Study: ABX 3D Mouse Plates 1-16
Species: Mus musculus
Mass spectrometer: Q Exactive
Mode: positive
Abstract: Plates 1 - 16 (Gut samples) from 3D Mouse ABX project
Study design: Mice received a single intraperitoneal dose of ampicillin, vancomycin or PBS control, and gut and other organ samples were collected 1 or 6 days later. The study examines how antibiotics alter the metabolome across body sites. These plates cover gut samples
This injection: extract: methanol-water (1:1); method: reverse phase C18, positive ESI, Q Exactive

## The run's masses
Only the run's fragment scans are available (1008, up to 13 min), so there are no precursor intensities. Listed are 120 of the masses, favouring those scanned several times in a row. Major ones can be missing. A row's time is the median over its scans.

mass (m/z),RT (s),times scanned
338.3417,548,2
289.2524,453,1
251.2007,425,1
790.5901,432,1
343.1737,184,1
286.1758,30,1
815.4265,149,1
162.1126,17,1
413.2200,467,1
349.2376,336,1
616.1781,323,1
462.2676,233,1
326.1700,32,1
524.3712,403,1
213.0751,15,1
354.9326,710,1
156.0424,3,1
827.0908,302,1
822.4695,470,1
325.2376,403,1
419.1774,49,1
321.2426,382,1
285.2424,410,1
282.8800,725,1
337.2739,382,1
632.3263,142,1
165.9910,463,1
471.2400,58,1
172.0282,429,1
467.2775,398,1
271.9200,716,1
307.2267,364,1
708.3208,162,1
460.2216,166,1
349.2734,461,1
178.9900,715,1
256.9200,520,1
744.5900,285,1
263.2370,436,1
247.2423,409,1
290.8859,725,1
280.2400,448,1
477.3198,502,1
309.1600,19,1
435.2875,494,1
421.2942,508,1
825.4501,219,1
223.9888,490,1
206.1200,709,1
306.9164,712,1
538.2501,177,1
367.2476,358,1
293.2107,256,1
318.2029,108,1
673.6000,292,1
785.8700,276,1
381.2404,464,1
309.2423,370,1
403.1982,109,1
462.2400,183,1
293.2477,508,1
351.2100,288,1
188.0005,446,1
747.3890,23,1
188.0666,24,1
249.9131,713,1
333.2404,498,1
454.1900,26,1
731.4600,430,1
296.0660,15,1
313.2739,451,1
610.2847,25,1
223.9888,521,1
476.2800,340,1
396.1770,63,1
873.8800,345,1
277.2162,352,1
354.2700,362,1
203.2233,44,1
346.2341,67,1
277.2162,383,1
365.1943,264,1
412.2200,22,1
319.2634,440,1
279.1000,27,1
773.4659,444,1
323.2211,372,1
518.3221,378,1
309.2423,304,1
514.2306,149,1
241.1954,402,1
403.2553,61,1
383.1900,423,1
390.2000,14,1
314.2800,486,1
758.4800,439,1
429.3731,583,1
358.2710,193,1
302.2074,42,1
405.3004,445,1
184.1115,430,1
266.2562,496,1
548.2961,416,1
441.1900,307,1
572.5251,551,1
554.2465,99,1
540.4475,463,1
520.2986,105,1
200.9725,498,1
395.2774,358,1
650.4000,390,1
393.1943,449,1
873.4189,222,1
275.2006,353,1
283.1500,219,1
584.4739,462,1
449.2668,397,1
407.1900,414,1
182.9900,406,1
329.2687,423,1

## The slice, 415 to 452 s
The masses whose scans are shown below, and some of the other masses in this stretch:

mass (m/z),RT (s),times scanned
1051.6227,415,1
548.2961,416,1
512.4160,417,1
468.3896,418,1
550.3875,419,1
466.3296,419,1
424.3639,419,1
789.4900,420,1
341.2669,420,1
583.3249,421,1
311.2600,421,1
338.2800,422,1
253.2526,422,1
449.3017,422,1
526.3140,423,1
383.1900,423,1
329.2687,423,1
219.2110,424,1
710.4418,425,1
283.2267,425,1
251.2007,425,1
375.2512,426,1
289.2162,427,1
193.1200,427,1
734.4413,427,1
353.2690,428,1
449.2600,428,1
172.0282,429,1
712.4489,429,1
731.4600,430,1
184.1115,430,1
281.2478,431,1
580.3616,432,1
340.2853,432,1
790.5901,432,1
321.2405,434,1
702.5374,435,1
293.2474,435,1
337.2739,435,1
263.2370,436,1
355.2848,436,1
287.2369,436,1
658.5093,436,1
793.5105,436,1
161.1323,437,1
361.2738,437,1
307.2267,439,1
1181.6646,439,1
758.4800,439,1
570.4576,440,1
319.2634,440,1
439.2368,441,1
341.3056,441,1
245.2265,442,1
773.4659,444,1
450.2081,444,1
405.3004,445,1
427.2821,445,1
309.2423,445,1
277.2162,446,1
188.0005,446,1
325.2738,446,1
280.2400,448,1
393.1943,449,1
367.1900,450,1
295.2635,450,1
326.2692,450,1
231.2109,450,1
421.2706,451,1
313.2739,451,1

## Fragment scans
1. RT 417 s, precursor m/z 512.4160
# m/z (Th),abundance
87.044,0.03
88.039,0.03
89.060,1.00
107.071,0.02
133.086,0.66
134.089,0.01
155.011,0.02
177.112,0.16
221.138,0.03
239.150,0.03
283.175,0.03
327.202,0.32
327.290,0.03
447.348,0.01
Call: Ion C26H58NO8+, likely [M+NH4]+ of C26H54O8; structure open. Estimated probability 0.96. Likely class: Organooxygen compounds.
Peak assignments: 89.060 C4H9O2+; 133.086 C6H13O3+; 177.112 C8H17O4+; 327.202 C14H31O8+ loss of C12H27N

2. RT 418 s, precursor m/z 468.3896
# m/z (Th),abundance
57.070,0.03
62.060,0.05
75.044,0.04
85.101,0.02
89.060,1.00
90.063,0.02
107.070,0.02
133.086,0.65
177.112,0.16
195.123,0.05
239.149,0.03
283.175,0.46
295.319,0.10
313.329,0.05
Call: Ion C24H54NO7+, likely [M+NH4]+ of C24H50O7; structure open. Estimated probability 0.90. Likely class: Organooxygen compounds.
Ranked candidates for C24H50O7 [M+NH4]+: Hexaethylene glycol monododecyl ether, CCCCCCCCCCCCOCCOCCOCCOCCOCCOCCO: 15%; CCCCCCCCCCC(C)OCCOCCOCCOCCOCCOCCO (in silico): 5%; CCCCCCCC(CCCC)OCCOCCOCCOCCOCCOCCO: 4%; not listed: 76%
Peak assignments: 195.123 C8H19O5+; 283.175 C12H27O7+ loss of C12H27N

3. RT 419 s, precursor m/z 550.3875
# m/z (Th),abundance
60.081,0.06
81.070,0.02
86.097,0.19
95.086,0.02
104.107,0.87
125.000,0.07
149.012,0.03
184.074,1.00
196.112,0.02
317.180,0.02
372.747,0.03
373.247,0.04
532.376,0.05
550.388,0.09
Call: [M+H]+ of LPC 20:1, C28H56NO7P (rule-based lipid annotation).
Peak assignments: 60.081 C3H10N+; 86.097 C5H12N+; 104.107 C5H14NO+; 125.000 C2H6O4P+; 184.074 C5H15NO4P+; 532.376 C28H55NO6P+ loss of H2O; 550.388 precursor

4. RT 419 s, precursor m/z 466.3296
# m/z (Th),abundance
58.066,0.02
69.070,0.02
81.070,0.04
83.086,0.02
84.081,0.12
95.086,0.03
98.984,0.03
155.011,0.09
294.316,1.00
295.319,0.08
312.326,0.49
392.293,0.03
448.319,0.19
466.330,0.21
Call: Ion C23H49NO6P+, likely [M+H]+ of C23H48NO6P; structure open. Estimated probability 0.96. Likely class: Glycerophospholipids.
Peak assignments: 81.070 C6H9+; 84.081 C5H10N+; 155.011 C3H8O5P+; 294.316 C20H40N+ loss of C3H9O6P; 312.326 C20H42NO+ loss of C3H7O5P; 448.319 C23H47NO5P+ loss of H2O; 466.330 precursor

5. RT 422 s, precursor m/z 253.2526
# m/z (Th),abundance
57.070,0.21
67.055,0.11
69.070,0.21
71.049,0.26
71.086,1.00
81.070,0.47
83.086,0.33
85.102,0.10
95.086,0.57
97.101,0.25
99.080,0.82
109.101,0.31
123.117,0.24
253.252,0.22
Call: Ion formula C17H33O+; adduct and structure open. Estimated probability 1.00.
Peak assignments: 57.070 C4H9+ loss of C13H24O; 67.055 C5H7+ loss of C12H26O; 69.070 C5H9+ loss of C12H24O; 71.049 C4H7O+ loss of C13H26; 71.086 C5H11+ loss of C12H22O; 81.070 C6H9+ loss of C11H24O; 83.086 C6H11+ loss of C11H22O; 85.102 C6H13+ loss of C11H20O; 95.086 C7H11+ loss of C10H22O; 97.101 C7H13+ loss of C10H20O; 99.080 C6H11O+ loss of C11H22; 109.101 C8H13+ loss of C9H20O; 123.117 C9H15+ loss of C8H18O; 253.252 precursor

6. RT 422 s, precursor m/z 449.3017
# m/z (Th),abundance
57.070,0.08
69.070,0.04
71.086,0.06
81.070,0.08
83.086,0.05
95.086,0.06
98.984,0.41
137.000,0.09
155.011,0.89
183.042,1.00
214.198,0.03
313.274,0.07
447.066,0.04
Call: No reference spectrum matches. Tentative formulas, best first: C23H46O6P+, score 0.24. Low-mass fragments fit 95.086 C7H11+, 81.070 C6H9+, 71.086 C5H11+, 57.070 C4H9+.

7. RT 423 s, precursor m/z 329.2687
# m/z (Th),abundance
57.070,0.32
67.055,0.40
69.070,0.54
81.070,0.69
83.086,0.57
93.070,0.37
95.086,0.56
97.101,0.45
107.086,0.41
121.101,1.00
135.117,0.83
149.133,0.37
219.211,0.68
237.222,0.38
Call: Ion C19H37O4+, likely [M+H]+ of C19H36O4; structure open. Estimated probability 0.97. Likely class: Glycerolipids.
Peak assignments: 57.070 C4H9+; 67.055 C5H7+; 69.070 C5H9+; 81.070 C6H9+; 83.086 C6H11+; 93.070 C7H9+; 95.086 C7H11+; 97.101 C7H13+; 107.086 C8H11+; 121.101 C9H13+; 135.117 C10H15+; 149.133 C11H17+; 219.211 C16H27+; 237.222 C16H29O+ loss of C3H8O3

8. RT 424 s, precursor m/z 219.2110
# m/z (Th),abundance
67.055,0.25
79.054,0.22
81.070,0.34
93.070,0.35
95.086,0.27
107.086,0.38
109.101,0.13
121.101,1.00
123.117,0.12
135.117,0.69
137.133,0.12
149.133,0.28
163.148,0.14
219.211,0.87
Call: Ion formula C16H27+; adduct and structure open. May be an in-source fragment. Estimated probability 1.00.
Peak assignments: 67.055 C5H7+ loss of C11H20; 79.054 C6H7+ loss of C10H20; 81.070 C6H9+ loss of C10H18; 93.070 C7H9+ loss of C9H18; 95.086 C7H11+ loss of C9H16; 107.086 C8H11+ loss of C8H16; 109.101 C8H13+ loss of C8H14; 121.101 C9H13+ loss of C7H14; 123.117 C9H15+ loss of C7H12; 135.117 C10H15+ loss of C6H12; 137.133 C10H17+ loss of C6H10; 149.133 C11H17+ loss of C5H10; 163.148 C12H19+ loss of C4H8; 219.211 precursor

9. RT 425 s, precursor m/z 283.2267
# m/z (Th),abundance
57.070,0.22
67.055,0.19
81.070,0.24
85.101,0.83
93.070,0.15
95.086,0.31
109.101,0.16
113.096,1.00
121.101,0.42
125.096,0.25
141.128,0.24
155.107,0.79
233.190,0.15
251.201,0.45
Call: Ion formula C17H31O3+; adduct and structure open. Estimated probability 1.00.
Peak assignments: 57.070 C4H9+; 67.055 C5H7+; 81.070 C6H9+; 85.101 C6H13+ loss of C11H18O3; 93.070 C7H9+ loss of C10H22O3; 95.086 C7H11+ loss of C10H20O3; 109.101 C8H13+ loss of C9H18O3; 113.096 C7H13O+ loss of C10H18O2; 121.101 C9H13+ loss of C8H18O3; 125.096 C8H13O+ loss of C9H18O2; 141.128 C9H17O+ loss of C8H14O2; 155.107 C9H15O2+ loss of C8H16O; 233.190 C16H25O+; 251.201 C16H27O2+ loss of CH4O

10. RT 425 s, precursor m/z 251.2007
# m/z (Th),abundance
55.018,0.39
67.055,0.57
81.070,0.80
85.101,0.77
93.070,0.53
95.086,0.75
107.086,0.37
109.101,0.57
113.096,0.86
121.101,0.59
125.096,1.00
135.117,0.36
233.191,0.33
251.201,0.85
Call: Ion formula C16H27O2+; adduct and structure open. Estimated probability 1.00.
Peak assignments: 55.018 C3H3O+ loss of C13H24O; 67.055 C5H7+ loss of C11H20O2; 81.070 C6H9+ loss of C10H18O2; 85.101 C6H13+ loss of C10H14O2; 93.070 C7H9+ loss of C9H18O2; 95.086 C7H11+ loss of C9H16O2; 107.086 C8H11+ loss of C8H16O2; 109.101 C8H13+ loss of C8H14O2; 113.096 C7H13O+ loss of C9H14O; 121.101 C9H13+ loss of C7H14O2; 125.096 C8H13O+ loss of C8H14O; 135.117 C10H15+ loss of C6H12O2; 233.191 C16H25O+ loss of H2O; 251.201 precursor

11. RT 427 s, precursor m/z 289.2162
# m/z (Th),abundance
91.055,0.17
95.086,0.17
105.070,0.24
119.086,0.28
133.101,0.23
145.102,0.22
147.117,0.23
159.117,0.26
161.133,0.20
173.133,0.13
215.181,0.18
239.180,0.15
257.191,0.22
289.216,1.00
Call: Ion formula C19H29O2+; adduct and structure open. Estimated probability 1.00.
Peak assignments: 91.055 C7H7+ loss of C12H22O2; 95.086 C7H11+ loss of C12H18O2; 105.070 C8H9+ loss of C11H20O2; 119.086 C9H11+ loss of C10H18O2; 133.101 C10H13+ loss of C9H16O2; 145.102 C11H13+ loss of C8H16O2; 147.117 C11H15+ loss of C8H14O2; 159.117 C12H15+ loss of C7H14O2; 161.133 C12H17+ loss of C7H12O2; 173.133 C13H17+ loss of C6H12O2; 239.180 C18H23+; 257.191 C18H25O+ loss of CH4O; 289.216 precursor

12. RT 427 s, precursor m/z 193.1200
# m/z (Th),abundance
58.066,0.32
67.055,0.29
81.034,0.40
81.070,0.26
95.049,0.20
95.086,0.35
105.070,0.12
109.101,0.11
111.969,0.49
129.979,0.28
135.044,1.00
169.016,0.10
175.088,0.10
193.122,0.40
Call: Ion formula C12H17O2+; adduct and structure open. Estimated probability 0.92.
Peak assignments: 67.055 C5H7+ loss of C7H10O2; 81.034 C5H5O+ loss of C7H12O; 81.070 C6H9+ loss of C6H8O2; 95.049 C6H7O+ loss of C6H10O; 95.086 C7H11+ loss of C5H6O2; 105.070 C8H9+ loss of C4H8O2; 109.101 C8H13+ loss of C4H4O2; 135.044 C8H7O2+ loss of C4H10; 193.122 precursor

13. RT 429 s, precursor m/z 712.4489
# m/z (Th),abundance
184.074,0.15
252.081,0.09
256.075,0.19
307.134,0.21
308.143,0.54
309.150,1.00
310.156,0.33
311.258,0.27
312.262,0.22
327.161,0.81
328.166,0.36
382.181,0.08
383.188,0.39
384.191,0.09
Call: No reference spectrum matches. Formula: undetermined.

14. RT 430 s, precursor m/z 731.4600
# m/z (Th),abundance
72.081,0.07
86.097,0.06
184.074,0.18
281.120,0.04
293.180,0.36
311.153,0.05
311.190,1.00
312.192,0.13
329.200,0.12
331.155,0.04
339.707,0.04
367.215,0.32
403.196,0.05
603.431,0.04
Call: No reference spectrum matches. Formula: undetermined. Low-mass fragments fit 86.097 C5H12N+, 72.081 C4H10N+.

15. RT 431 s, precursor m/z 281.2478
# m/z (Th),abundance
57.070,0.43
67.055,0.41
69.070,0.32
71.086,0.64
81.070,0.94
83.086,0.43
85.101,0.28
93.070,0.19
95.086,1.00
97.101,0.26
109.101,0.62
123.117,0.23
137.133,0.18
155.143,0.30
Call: Ion formula C18H33O2+; adduct and structure open. Estimated probability 1.00.
Peak assignments: 57.070 C4H9+; 67.055 C5H7+; 69.070 C5H9+; 71.086 C5H11+; 81.070 C6H9+; 83.086 C6H11+ loss of C12H22O2; 85.101 C6H13+ loss of C12H20O2; 93.070 C7H9+ loss of C11H24O2; 95.086 C7H11+ loss of C11H22O2; 97.101 C7H13+ loss of C11H20O2; 109.101 C8H13+ loss of C10H20O2; 123.117 C9H15+ loss of C9H18O2; 137.133 C10H17+ loss of C8H16O2; 155.143 C10H19O+ loss of C8H14O

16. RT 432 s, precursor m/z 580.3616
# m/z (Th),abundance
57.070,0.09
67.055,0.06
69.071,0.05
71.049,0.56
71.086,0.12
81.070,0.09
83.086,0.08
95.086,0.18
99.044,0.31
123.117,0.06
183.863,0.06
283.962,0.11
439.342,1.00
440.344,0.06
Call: Ion formula C28H55NO9P+; adduct and structure open. Estimated probability 1.00. Likely class: Glycerophospholipids.
Peak assignments: 57.070 C4H9+; 67.055 C5H7+; 69.071 C5H9+; 71.049 C4H7O+; 71.086 C5H11+; 81.070 C6H9+; 83.086 C6H11+; 95.086 C7H11+; 99.044 C5H7O2+; 123.117 C9H15+; 439.342 C26H47O5+ loss of C2H8NO4P

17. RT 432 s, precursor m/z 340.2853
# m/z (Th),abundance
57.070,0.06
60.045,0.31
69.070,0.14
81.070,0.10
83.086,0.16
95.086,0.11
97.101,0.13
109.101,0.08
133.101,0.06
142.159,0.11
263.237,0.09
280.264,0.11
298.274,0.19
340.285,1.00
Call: Ion C20H38NO3+, likely [M+H]+ of C20H37NO3; structure open. Estimated probability 0.80. Likely class: Fatty Acyls.
Peak assignments: 57.070 C4H9+; 60.045 C2H6NO+; 69.070 C5H9+; 81.070 C6H9+; 83.086 C6H11+; 95.086 C7H11+; 97.101 C7H13+; 109.101 C8H13+; 133.101 C10H13+; 142.159 C9H20N+ loss of C11H18O3; 263.237 C18H31O+ loss of C2H7NO2; 280.264 C18H34NO+ loss of C2H4O2; 298.274 C18H36NO2+ loss of C2H2O; 340.285 precursor

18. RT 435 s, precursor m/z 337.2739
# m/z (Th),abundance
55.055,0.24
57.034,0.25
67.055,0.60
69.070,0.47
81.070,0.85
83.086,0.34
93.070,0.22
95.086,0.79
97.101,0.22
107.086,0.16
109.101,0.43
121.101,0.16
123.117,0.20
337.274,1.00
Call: Ion formula C21H37O3+; adduct and structure open. Estimated probability 1.00.
Peak assignments: 55.055 C4H7+; 57.034 C3H5O+; 67.055 C5H7+; 69.070 C5H9+; 81.070 C6H9+; 83.086 C6H11+; 93.070 C7H9+; 95.086 C7H11+; 97.101 C7H13+; 107.086 C8H11+; 109.101 C8H13+; 121.101 C9H13+; 123.117 C9H15+; 337.274 precursor

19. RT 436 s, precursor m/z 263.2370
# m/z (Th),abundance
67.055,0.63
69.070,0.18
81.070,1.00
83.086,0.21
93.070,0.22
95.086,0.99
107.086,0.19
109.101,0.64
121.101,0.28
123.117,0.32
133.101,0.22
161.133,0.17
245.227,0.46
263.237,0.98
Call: Ion formula C18H31O+; adduct and structure open. Estimated probability 1.00. Likely class: Fatty Acyls.
Peak assignments: 67.055 C5H7+ loss of C13H24O; 69.070 C5H9+ loss of C13H22O; 81.070 C6H9+ loss of C12H22O; 83.086 C6H11+ loss of C12H20O; 93.070 C7H9+ loss of C11H22O; 95.086 C7H11+ loss of C11H20O; 107.086 C8H11+ loss of C10H20O; 109.101 C8H13+ loss of C10H18O; 121.101 C9H13+ loss of C9H18O; 123.117 C9H15+ loss of C9H16O; 133.101 C10H13+ loss of C8H18O; 161.133 C12H17+ loss of C6H14O; 245.227 C18H29+ loss of H2O; 263.237 precursor

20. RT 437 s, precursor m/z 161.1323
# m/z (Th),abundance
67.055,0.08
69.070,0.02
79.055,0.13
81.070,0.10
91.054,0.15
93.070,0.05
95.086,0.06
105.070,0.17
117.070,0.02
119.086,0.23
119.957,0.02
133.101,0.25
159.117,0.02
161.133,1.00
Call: Ion formula C12H17+; adduct and structure open. May be an in-source fragment. Estimated probability 0.99.
Peak assignments: 67.055 C5H7+ loss of C7H10; 69.070 C5H9+ loss of C7H8; 79.055 C6H7+ loss of C6H10; 81.070 C6H9+ loss of C6H8; 91.054 C7H7+ loss of C5H10; 93.070 C7H9+ loss of C5H8; 95.086 C7H11+ loss of C5H6; 105.070 C8H9+ loss of C4H8; 117.070 C9H9+ loss of C3H8; 119.086 C9H11+ loss of C3H6; 133.101 C10H13+ loss of C2H4; 161.133 precursor

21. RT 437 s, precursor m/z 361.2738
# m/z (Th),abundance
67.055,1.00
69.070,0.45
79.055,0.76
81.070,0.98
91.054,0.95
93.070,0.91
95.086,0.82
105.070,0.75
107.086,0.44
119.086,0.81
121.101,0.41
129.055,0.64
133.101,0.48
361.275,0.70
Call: Ion formula C23H37O3+; adduct and structure open. Estimated probability 1.00.
Peak assignments: 67.055 C5H7+; 69.070 C5H9+; 79.055 C6H7+; 81.070 C6H9+; 91.054 C7H7+; 93.070 C7H9+; 95.086 C7H11+; 105.070 C8H9+; 107.086 C8H11+; 119.086 C9H11+; 121.101 C9H13+; 129.055 C6H9O3+; 133.101 C10H13+; 361.275 precursor

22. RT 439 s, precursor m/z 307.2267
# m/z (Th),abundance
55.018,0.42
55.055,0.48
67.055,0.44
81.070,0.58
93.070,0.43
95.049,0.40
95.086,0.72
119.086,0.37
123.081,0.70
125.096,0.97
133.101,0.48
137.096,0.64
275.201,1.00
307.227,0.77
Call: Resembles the [M+H-H2O]+ spectrum of FA 18:3;O2 (m/z 293.2111); the precursor differs by +CH2. Ion formula C19H31O3+. Most simply one more CH2 (methylated form or homolog), position undetermined. The scaffold is a hypothesis.
Peak assignments: 55.018 C3H3O+; 55.055 C4H7+; 67.055 C5H7+; 81.070 C6H9+; 93.070 C7H9+; 95.049 C6H7O+; 95.086 C7H11+; 119.086 C9H11+ loss of C10H20O3; 123.081 C8H11O+ loss of C11H20O2; 125.096 C8H13O+ loss of C11H18O2; 133.101 C10H13+ loss of C9H18O3; 137.096 C9H13O+ loss of C10H18O2; 275.201 C18H27O2+ loss of CH4O; 307.227 precursor

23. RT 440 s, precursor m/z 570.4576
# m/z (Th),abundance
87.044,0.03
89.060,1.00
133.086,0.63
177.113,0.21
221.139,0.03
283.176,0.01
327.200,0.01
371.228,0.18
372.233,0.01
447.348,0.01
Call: Ion C29H64NO9+, likely [M+NH4]+ of C29H60O9; structure open. Estimated probability 0.96. Likely class: Organooxygen compounds.
Ranked candidates for C29H60O9 [M+NH4]+: CCCCCCCCCCCC(C)OCCOCCOCCOCCOCCOCCOCCOCCO: 26%; CCCCCCCCCCCCCOCCOCCOCCOCCOCCOCCOCCOCCO: 14%; CCCCCCCCCCC(CC)OCCOCCOCCOCCOCCOCCOCCOCCO (in silico): 4%; CCCCCCC(CCCCCC)OCCOCCOCCOCCOCCOCCOCCOCCO (in silico): 3%; not listed: 53%
Peak assignments: 89.060 C4H9O2+; 133.086 C6H13O3+; 177.113 C8H17O4+; 371.228 C16H35O9+ loss of C13H29N

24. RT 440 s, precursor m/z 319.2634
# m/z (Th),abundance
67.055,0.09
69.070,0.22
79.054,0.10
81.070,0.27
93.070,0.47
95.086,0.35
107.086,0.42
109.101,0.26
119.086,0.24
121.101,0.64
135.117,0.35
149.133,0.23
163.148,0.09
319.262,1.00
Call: Ion formula C21H35O2+; adduct and structure open. Estimated probability 1.00.
Peak assignments: 67.055 C5H7+; 69.070 C5H9+; 79.054 C6H7+; 81.070 C6H9+; 93.070 C7H9+; 95.086 C7H11+; 107.086 C8H11+; 109.101 C8H13+; 119.086 C9H11+; 121.101 C9H13+ loss of C12H22O2; 135.117 C10H15+ loss of C11H20O2; 149.133 C11H17+ loss of C10H18O2; 163.148 C12H19+ loss of C9H16O2; 319.262 precursor

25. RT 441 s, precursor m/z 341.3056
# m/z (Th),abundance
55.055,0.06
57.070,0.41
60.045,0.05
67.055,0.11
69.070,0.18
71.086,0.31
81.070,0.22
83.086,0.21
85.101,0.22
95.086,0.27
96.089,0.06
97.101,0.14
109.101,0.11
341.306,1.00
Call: Ion formula C21H41O3+; adduct and structure open. Estimated probability 1.00. Likely class: Glycerolipids.
Peak assignments: 55.055 C4H7+; 57.070 C4H9+; 67.055 C5H7+; 69.070 C5H9+; 71.086 C5H11+; 81.070 C6H9+; 83.086 C6H11+; 85.101 C6H13+; 95.086 C7H11+; 97.101 C7H13+; 109.101 C8H13+; 341.306 precursor

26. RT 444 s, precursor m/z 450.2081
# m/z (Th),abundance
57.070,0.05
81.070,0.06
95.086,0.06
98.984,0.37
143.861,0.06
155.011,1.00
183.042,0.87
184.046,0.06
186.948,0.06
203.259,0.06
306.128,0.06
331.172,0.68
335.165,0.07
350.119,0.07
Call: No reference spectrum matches. Formula: undetermined. Low-mass fragments fit 95.086 C7H11+, 81.070 C6H9+, 57.070 C4H9+.

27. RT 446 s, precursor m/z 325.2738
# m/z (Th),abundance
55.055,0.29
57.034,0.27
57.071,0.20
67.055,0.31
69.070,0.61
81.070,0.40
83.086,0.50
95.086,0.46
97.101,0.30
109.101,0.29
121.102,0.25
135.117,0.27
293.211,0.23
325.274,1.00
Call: Ion C20H37O3+, likely [M+H-H2O]+ of C20H38O4; structure open. Estimated probability 0.91. Likely class: Glycerolipids.
Peak assignments: 55.055 C4H7+; 57.034 C3H5O+; 57.071 C4H9+; 67.055 C5H7+; 69.070 C5H9+; 81.070 C6H9+; 83.086 C6H11+; 95.086 C7H11+; 97.101 C7H13+; 109.101 C8H13+; 121.102 C9H13+; 135.117 C10H15+ loss of C10H22O3; 325.274 precursor

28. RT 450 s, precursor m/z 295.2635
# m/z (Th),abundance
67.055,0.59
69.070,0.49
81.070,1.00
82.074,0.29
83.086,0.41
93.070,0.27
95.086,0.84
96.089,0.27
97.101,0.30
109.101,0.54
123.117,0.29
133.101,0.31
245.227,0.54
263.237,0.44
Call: Ion formula C19H35O2+; adduct and structure open. Estimated probability 1.00. Likely class: Fatty Acyls.
Peak assignments: 67.055 C5H7+; 69.070 C5H9+; 81.070 C6H9+; 83.086 C6H11+; 93.070 C7H9+; 95.086 C7H11+; 97.101 C7H13+ loss of C12H22O2; 109.101 C8H13+ loss of C11H22O2; 123.117 C9H15+ loss of C10H20O2; 133.101 C10H13+; 245.227 C18H29+; 263.237 C18H31O+ loss of CH4O

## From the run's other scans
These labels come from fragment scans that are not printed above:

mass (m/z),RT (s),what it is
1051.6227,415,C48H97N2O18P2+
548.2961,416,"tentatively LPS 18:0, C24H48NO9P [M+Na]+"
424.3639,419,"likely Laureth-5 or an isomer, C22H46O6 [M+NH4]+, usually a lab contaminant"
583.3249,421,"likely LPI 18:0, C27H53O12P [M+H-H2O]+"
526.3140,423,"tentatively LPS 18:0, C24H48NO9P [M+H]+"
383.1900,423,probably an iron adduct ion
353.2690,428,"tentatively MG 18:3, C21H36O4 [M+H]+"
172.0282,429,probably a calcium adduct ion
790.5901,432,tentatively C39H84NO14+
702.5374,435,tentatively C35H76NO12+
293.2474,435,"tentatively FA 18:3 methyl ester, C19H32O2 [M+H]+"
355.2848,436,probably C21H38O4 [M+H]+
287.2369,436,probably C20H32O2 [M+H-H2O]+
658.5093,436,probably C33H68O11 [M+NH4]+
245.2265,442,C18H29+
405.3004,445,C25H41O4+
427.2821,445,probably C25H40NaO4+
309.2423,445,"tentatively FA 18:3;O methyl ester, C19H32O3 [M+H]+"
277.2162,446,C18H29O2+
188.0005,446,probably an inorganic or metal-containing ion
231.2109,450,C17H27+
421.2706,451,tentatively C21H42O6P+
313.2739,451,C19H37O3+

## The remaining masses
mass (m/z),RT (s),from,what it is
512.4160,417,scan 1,probably C26H54O8 [M+NH4]+
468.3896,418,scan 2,probably C24H50O7 [M+NH4]+
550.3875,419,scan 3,"LPC 20:1, C28H56NO7P [M+H]+"
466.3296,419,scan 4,probably C23H48NO6P [M+H]+
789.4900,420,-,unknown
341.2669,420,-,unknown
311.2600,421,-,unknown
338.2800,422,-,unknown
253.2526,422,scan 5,C17H33O+
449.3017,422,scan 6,unknown
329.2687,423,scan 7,probably C19H36O4 [M+H]+
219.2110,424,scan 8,C16H27+
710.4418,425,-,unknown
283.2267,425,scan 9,C17H31O3+
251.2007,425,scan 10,C16H27O2+
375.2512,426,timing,probably [M+Na]+ of the molecule that gives 353.2690 (tentatively MG 18:3)
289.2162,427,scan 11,C19H29O2+
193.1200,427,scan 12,C12H17O2+
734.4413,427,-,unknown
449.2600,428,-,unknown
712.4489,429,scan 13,unknown
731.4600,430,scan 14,unknown
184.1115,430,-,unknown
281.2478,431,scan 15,C18H33O2+
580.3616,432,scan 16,C28H55NO9P+
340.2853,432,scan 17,probably C20H37NO3 [M+H]+
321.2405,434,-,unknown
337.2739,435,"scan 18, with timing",probably [M+H-H2O]+ of the molecule that gives 355.2848 (C21H38O4)
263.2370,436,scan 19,C18H31O+
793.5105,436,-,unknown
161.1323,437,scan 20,C12H17+
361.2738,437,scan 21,C23H37O3+
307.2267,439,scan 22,C19H31O3+
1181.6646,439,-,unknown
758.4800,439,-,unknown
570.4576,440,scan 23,probably C29H60O9 [M+NH4]+
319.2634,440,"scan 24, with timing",probably [M+H-2H2O]+ of the molecule that gives 355.2848 (C21H38O4)
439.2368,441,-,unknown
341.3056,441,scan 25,C21H41O3+
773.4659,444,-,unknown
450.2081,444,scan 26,unknown
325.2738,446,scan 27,probably C20H38O4 [M+H-H2O]+
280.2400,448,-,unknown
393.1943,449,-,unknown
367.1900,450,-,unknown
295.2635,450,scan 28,C19H35O2+
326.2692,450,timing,probably [M+NH4]+ of the molecule that gives 309.2423 (tentatively FA 18:3;O methyl ester)

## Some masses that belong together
- At 428 s, 2 masses probably come from one molecule, tentatively MG 18:3 (C21H36O4): 353.2690 [M+H]+ and 375.2512 [M+Na]+.
- At 436 s, 3 masses probably come from one molecule, C21H38O4: 355.2848 [M+H]+, 337.2739 [M+H-H2O]+ and 319.2634 [M+H-2H2O]+.
- At 445 s, 2 masses probably come from one molecule, tentatively FA 18:3;O methyl ester (C19H32O3): 309.2423 [M+H]+ and 326.2692 [M+NH4]+.